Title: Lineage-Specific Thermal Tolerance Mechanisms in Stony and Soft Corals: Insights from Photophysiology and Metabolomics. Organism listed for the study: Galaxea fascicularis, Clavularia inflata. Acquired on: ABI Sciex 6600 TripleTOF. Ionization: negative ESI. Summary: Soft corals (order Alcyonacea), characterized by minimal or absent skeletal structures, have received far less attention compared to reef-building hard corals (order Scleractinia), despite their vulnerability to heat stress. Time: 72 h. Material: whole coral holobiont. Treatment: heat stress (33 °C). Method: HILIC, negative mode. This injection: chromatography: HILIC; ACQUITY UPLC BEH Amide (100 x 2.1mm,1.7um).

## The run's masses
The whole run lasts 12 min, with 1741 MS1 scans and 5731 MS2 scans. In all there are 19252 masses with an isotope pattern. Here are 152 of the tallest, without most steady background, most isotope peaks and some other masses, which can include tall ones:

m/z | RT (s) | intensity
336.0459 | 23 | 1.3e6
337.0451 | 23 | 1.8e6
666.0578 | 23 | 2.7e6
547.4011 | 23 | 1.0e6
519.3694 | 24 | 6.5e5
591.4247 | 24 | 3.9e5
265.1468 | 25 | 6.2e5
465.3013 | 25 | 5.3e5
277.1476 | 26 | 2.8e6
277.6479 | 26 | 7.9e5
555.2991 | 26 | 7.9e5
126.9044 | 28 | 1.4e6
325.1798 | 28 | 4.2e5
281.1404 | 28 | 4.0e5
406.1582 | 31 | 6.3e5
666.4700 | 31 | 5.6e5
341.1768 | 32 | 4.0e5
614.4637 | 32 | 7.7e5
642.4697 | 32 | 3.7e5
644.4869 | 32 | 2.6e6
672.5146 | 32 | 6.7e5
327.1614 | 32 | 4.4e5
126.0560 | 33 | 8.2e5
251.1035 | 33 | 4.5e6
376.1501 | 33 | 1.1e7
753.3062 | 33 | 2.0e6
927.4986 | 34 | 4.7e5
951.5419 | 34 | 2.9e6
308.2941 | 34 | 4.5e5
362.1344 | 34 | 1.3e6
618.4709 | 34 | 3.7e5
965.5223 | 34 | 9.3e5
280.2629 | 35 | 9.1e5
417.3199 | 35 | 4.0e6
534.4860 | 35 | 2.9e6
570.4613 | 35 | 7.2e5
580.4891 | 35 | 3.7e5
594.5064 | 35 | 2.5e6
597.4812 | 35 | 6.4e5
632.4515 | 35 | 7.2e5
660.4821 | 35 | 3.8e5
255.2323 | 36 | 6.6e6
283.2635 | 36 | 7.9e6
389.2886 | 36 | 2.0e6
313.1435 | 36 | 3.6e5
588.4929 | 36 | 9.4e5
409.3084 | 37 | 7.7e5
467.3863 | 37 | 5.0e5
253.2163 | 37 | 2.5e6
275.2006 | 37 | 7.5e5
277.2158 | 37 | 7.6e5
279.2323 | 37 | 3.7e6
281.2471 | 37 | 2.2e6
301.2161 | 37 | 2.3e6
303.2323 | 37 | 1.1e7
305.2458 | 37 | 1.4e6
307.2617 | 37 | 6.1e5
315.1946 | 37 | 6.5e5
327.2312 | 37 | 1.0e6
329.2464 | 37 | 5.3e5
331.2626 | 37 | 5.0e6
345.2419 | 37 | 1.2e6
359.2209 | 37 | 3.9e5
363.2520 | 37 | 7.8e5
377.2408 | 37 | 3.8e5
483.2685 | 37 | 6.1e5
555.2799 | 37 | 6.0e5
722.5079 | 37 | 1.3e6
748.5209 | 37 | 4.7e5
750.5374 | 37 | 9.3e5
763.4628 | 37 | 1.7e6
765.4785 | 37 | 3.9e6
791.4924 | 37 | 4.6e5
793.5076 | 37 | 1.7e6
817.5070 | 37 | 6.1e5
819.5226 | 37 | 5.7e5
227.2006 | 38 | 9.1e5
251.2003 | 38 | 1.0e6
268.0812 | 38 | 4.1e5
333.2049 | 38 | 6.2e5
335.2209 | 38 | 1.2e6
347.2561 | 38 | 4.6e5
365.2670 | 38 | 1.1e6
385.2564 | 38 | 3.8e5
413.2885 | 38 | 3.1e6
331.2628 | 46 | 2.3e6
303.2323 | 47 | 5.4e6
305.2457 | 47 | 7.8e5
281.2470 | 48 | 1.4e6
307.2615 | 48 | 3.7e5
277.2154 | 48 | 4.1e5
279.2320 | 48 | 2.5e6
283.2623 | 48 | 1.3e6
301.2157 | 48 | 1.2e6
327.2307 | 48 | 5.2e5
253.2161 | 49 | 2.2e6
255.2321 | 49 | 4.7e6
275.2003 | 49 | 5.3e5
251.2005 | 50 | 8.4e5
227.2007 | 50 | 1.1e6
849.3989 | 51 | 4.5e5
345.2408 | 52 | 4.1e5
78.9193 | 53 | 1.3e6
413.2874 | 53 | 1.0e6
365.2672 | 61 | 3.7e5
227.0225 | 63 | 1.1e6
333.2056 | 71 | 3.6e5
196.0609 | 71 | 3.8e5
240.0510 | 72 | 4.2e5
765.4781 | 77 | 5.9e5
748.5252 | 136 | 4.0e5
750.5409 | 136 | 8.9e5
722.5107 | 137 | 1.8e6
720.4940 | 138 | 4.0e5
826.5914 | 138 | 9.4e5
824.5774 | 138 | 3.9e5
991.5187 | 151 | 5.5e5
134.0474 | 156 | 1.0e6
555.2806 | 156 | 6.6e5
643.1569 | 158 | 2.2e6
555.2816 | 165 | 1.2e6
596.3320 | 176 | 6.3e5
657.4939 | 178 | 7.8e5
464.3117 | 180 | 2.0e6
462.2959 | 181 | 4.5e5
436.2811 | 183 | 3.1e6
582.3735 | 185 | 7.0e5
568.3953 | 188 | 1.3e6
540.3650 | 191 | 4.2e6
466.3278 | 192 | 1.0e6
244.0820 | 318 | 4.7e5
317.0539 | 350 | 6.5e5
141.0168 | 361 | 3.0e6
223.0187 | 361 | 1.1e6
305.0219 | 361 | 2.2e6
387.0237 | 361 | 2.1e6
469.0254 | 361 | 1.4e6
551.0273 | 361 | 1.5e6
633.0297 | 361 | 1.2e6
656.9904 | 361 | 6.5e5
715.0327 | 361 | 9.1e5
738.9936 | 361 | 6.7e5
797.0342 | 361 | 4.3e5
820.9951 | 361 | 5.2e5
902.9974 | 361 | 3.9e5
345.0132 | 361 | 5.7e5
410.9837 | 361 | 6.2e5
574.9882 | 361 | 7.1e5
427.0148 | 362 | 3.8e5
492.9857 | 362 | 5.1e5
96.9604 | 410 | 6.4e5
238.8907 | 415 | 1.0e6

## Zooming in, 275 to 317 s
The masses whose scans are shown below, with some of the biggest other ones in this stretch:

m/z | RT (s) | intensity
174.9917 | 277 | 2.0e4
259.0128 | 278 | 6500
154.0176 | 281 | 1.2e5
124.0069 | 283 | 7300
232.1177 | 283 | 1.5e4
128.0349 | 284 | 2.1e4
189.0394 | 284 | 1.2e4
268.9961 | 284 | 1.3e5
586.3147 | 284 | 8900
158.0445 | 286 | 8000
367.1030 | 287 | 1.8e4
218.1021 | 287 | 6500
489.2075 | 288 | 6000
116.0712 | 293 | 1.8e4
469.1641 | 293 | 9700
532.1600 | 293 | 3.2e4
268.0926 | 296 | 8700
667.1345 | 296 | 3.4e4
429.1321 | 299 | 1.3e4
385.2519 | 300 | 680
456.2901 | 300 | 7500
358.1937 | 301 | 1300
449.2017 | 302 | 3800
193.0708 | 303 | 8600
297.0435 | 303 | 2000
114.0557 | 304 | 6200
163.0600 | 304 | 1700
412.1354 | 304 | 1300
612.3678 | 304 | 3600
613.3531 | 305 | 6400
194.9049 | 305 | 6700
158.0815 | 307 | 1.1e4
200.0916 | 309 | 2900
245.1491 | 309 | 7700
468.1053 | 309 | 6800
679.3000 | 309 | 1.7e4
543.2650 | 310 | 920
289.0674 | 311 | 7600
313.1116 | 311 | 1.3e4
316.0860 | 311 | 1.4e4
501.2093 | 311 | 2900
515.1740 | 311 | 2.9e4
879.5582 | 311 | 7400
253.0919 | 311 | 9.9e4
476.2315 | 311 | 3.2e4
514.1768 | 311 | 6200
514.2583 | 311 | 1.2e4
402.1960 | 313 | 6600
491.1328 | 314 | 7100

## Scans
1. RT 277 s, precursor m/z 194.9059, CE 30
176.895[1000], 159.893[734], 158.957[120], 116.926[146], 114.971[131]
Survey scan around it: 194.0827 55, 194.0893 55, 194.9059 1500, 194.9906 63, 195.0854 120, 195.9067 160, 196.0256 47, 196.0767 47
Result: Reads as inorganic or metal-containing ion.

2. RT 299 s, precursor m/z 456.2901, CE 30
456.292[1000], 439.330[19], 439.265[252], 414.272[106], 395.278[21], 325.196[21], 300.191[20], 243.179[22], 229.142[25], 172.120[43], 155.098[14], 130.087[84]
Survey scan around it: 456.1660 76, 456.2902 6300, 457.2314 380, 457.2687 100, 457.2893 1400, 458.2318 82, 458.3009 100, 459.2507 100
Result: Ion C20H38N7O5-, likely [M-H]- of C20H39N7O5; structure open.
Annotated peaks:
456.292: C20H38N7O5- (precursor)
439.265: C20H35N6O5- (loss of NH3)
414.272: C19H36N5O5- (loss of CH2N2)
395.278: C19H35N6O3- (loss of CH3NO2)
325.196: C14H25N6O3- (loss of C6H13NO2)
300.191: C14H26N3O4- (loss of C6H12N4O)
229.142: C8H17N6O2-
172.120: C6H14N5O-
130.087: C6H12NO2-

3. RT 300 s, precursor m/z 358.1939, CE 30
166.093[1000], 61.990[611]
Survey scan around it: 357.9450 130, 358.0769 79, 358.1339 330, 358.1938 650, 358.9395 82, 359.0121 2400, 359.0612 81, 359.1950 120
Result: The ion is C16H28N3O6-. This scan alone may not settle the call. Much of the strong signal is not assigned to this ion. The spectrum may be mixed.

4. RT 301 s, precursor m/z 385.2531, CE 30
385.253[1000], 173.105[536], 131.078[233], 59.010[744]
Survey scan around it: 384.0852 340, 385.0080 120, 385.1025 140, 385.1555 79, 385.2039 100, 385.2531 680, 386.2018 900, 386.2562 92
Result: Tentative composition C17H33N6O4-. This scan alone may not settle the call.

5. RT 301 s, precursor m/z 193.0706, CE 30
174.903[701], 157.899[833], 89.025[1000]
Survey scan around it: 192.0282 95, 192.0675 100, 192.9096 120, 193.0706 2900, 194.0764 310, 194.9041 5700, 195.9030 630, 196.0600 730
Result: Ion C7H13O6-, likely [M-H]- of C7H14O6; structure open. Much of the strong signal is not assigned to this ion.

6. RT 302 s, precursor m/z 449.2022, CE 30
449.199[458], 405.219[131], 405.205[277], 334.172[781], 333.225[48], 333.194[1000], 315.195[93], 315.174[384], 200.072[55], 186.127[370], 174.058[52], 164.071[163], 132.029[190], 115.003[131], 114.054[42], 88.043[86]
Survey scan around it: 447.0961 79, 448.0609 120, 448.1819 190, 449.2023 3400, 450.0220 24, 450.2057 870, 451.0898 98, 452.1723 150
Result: Ion C21H29N4O7-, likely [M-H]- of C21H30N4O7; structure open. Likely class: Polypeptides.
Annotated peaks:
449.199: C21H29N4O7- (precursor)
200.072: C12H10NO2-
186.127: C13H16N-
164.071: C9H10NO2-
132.029: C4H6NO4-
115.003: C4H3O4-

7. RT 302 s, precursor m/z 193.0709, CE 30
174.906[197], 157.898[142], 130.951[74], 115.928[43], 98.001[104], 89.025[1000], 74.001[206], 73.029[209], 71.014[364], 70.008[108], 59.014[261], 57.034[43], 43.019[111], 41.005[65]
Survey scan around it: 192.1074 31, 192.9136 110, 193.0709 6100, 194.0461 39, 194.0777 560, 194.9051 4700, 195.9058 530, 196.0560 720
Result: Ion C7H13O6-, likely [M-H]- of C7H14O6; structure open.
Annotated peaks:
89.025: C3H5O3- (loss of C4H8O3)
73.029: C3H5O2- (loss of C4H8O4)
71.014: C3H3O2- (loss of C4H10O4)
59.014: C2H3O2- (loss of C5H10O4)
57.034: C3H5O- (loss of C4H8O5)
43.019: C2H3O- (loss of C5H10O5)

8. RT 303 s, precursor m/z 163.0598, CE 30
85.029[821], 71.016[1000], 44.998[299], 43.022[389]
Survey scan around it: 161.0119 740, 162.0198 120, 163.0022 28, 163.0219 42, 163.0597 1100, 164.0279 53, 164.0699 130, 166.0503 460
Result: The ion is C6H11O5-. Much of the strong signal is not assigned to this ion.

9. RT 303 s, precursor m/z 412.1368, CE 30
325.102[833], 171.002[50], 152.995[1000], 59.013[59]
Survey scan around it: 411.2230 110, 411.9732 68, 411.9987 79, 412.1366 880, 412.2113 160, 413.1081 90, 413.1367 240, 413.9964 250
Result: Small ions: 59.013 C2H3O2-. Candidate ion formulas, none certain: C15H27NO10P-, score 0.16. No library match.

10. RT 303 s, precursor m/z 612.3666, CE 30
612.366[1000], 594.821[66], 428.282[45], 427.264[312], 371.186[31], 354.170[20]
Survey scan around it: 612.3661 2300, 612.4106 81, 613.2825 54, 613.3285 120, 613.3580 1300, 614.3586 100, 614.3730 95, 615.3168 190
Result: Candidate ion formulas, none certain: C39H50NO5-, score 0.38; C32H55NO8P-, score 0.25. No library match.

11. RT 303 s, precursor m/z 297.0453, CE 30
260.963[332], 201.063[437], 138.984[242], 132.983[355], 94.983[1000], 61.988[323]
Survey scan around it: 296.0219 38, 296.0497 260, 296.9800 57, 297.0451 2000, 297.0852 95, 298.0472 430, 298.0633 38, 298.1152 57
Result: Candidate ion formulas, none certain: C12H14N2O3PS-, score 0.50. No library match.

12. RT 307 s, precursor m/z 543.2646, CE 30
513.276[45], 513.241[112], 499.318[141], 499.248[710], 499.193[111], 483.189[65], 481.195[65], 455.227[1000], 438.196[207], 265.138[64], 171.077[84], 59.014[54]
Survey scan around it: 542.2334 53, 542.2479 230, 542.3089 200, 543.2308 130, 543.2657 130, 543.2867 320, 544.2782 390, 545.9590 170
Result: Candidate ion formulas, none certain: C33H36FN2O4-, score 0.97. The first would be C33H37FN2O4 as [M-H]-. Under C33H36FN2O4-: fragment formulas: 481.195 C30H26FN2O3-, 59.014 C2H3O2-. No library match. The spectrum may be mixed.

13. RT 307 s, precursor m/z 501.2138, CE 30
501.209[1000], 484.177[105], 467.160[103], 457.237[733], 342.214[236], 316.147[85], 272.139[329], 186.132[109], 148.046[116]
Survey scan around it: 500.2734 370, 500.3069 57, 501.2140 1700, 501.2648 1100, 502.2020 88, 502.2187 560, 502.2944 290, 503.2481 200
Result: Candidate ion formulas, none certain: C26H31F2N4O2S-, score 0.20. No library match.

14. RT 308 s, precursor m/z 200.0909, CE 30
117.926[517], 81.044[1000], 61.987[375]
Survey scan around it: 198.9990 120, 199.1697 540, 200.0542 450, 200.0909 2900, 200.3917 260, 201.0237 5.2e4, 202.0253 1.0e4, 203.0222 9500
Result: Tentative composition C9H14NO4-. This scan alone may not settle the call.

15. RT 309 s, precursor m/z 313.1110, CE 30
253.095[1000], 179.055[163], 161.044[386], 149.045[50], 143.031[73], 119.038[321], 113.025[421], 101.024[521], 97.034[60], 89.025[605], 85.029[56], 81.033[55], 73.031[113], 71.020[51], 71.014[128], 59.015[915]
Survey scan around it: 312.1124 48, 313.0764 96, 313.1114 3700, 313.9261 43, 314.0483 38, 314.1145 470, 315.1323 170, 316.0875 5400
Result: Ion C11H21O10-, likely [M+CH3COO]- of C9H18O8; structure open.
Annotated peaks:
253.095: C9H17O8- (loss of C2H4O2)
179.055: C6H11O6- (loss of C5H10O4)
161.044: C6H9O5- (loss of C5H12O5)
149.045: C5H9O5- (loss of C6H12O5)
113.025: C5H5O3-
101.024: C4H5O3-
89.025: C3H5O3-
85.029: C4H5O2-
81.033: C5H5O-
71.014: C3H3O2-
59.015: C2H3O2-
Ranked candidates for C9H18O8 [M+CH3COO]-:
OCC(O)COC1OC(CO)C(O)C(O)C1O (0.27)
2-(alpha-galactosyl)glycerol, OCC(CO)OC1OC(CO)C(O)C(O)C1O (0.12)
3-(2,3-dihydroxypropoxy)-6-(hydroxymethyl)oxane-2,4,5-triol, OCC(O)COC1C(O)OC(CO)C(O)C1O (0.07)
6-(2,3-dihydroxypropoxymethyl)oxane-2,3,4,5-tetrol, OCC(O)COCC1OC(O)C(O)C(O)C1O (0.04)
CC(O)(CO)OC1OC(CO)C(O)C(O)C1O (0.03)
something else (0.47)

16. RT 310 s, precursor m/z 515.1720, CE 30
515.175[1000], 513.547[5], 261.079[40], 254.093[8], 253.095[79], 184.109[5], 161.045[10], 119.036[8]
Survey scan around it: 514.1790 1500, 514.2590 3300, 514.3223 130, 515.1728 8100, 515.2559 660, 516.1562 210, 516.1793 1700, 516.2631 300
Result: Candidate ion formulas, none certain: C27H31O8S-, score 0.21. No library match.

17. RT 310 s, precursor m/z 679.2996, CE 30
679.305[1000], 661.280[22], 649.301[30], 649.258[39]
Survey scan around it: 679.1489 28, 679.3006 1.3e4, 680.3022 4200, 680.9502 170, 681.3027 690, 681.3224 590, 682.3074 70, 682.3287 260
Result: Tentative composition C40H43N2O8-. This scan alone may not settle the call.

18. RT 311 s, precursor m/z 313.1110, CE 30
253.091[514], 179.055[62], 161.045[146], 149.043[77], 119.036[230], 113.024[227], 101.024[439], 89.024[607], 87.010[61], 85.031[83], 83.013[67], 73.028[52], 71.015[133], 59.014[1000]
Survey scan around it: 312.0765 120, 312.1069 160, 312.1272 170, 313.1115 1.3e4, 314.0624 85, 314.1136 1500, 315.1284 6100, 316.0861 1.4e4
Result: Ion C11H21O10-, likely [M+CH3COO]- of C9H18O8; structure open.
Annotated peaks:
253.091: C9H17O8- (loss of C2H4O2)
179.055: C6H11O6- (loss of C5H10O4)
161.045: C6H9O5- (loss of C5H12O5)
119.036: C4H7O4- (loss of C7H14O6)
113.024: C5H5O3-
101.024: C4H5O3-
89.024: C3H5O3-
87.010: C3H3O3-
83.013: C4H3O2-
73.028: C3H5O2-
71.015: C3H3O2-
59.014: C2H3O2-
Ranked candidates for C9H18O8 [M+CH3COO]-:
OCC(O)COC1OC(CO)C(O)C(O)C1O (0.27)
2-(alpha-galactosyl)glycerol, OCC(CO)OC1OC(CO)C(O)C(O)C1O (0.12)
3-(2,3-dihydroxypropoxy)-6-(hydroxymethyl)oxane-2,4,5-triol, OCC(O)COC1C(O)OC(CO)C(O)C1O (0.07)
6-(2,3-dihydroxypropoxymethyl)oxane-2,3,4,5-tetrol, OCC(O)COCC1OC(O)C(O)C(O)C1O (0.04)
CC(O)(CO)OC1OC(CO)C(O)C(O)C1O (0.03)
something else (0.47)

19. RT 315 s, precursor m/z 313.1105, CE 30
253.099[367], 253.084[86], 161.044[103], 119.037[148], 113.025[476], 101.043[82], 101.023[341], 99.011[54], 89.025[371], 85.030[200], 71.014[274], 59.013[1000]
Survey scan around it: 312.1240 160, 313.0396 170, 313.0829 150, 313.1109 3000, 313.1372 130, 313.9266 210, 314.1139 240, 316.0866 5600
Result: Ion C11H21O10-, likely [M+CH3COO]- of C9H18O8; structure open.
Annotated peaks:
161.044: C6H9O5- (loss of C5H12O5)
113.025: C5H5O3-
89.025: C3H5O3-
85.030: C4H5O2-
71.014: C3H3O2-
59.013: C2H3O2-
Ranked candidates for C9H18O8 [M+CH3COO]-:
OCC(O)COC1OC(CO)C(O)C(O)C1O (0.27)
2-(alpha-galactosyl)glycerol, OCC(CO)OC1OC(CO)C(O)C(O)C1O (0.12)
3-(2,3-dihydroxypropoxy)-6-(hydroxymethyl)oxane-2,4,5-triol, OCC(O)COC1C(O)OC(CO)C(O)C1O (0.07)
6-(2,3-dihydroxypropoxymethyl)oxane-2,3,4,5-tetrol, OCC(O)COCC1OC(O)C(O)C(O)C1O (0.04)
CC(O)(CO)OC1OC(CO)C(O)C(O)C1O (0.03)
something else (0.47)

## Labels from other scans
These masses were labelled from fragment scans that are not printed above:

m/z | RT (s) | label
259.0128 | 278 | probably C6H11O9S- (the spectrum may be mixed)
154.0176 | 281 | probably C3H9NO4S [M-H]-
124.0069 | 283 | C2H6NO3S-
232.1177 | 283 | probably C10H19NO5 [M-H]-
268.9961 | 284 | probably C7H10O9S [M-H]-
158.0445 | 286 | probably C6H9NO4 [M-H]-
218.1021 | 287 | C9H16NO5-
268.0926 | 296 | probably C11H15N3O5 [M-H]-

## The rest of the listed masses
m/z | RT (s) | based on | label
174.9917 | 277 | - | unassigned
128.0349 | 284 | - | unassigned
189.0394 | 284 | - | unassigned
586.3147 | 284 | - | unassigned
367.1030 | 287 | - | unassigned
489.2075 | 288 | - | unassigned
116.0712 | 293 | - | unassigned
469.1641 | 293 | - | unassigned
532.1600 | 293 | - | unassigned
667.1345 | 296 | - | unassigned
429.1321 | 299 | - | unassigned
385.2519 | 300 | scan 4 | tentatively C17H33N6O4-
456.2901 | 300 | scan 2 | probably C20H39N7O5 [M-H]-
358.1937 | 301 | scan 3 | probably C16H28N3O6- (the spectrum may be mixed)
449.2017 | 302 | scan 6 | probably C21H30N4O7 [M-H]-
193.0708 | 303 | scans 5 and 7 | probably C7H14O6 [M-H]- (the spectrum may be mixed)
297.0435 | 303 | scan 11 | unassigned
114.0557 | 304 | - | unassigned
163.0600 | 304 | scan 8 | probably C6H11O5- (the spectrum may be mixed)
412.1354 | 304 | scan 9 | unassigned
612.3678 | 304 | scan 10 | unassigned
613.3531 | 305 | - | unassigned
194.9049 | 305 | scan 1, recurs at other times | probably an inorganic or metal-containing ion (perhaps background, or a peak's tail)
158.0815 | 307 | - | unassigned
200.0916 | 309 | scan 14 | tentatively C9H14NO4-
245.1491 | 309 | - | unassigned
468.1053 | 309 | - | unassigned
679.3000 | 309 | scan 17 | tentatively C40H43N2O8-
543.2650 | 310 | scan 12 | unassigned
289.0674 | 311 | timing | probably [M+Cl]- of the molecule that gives 313.1116 (C9H18O8)
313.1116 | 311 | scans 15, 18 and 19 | probably C9H18O8 [M+CH3COO]-
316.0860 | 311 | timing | probably [M+NO3]- of the molecule that gives 313.1116 (C9H18O8)
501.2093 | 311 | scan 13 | unassigned
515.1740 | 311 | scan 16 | unassigned
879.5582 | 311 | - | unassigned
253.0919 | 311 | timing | probably [M-H]- of the molecule that gives 313.1116 (C9H18O8)
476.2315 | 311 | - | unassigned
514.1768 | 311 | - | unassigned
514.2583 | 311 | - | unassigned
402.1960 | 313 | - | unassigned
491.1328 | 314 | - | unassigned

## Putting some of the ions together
- At 311 s, 4 masses probably come from one molecule, C9H18O8: 313.1116 [M+CH3COO]-, 253.0919 [M-H]-, 289.0674 [M+Cl]- and 316.0860 [M+NO3]-.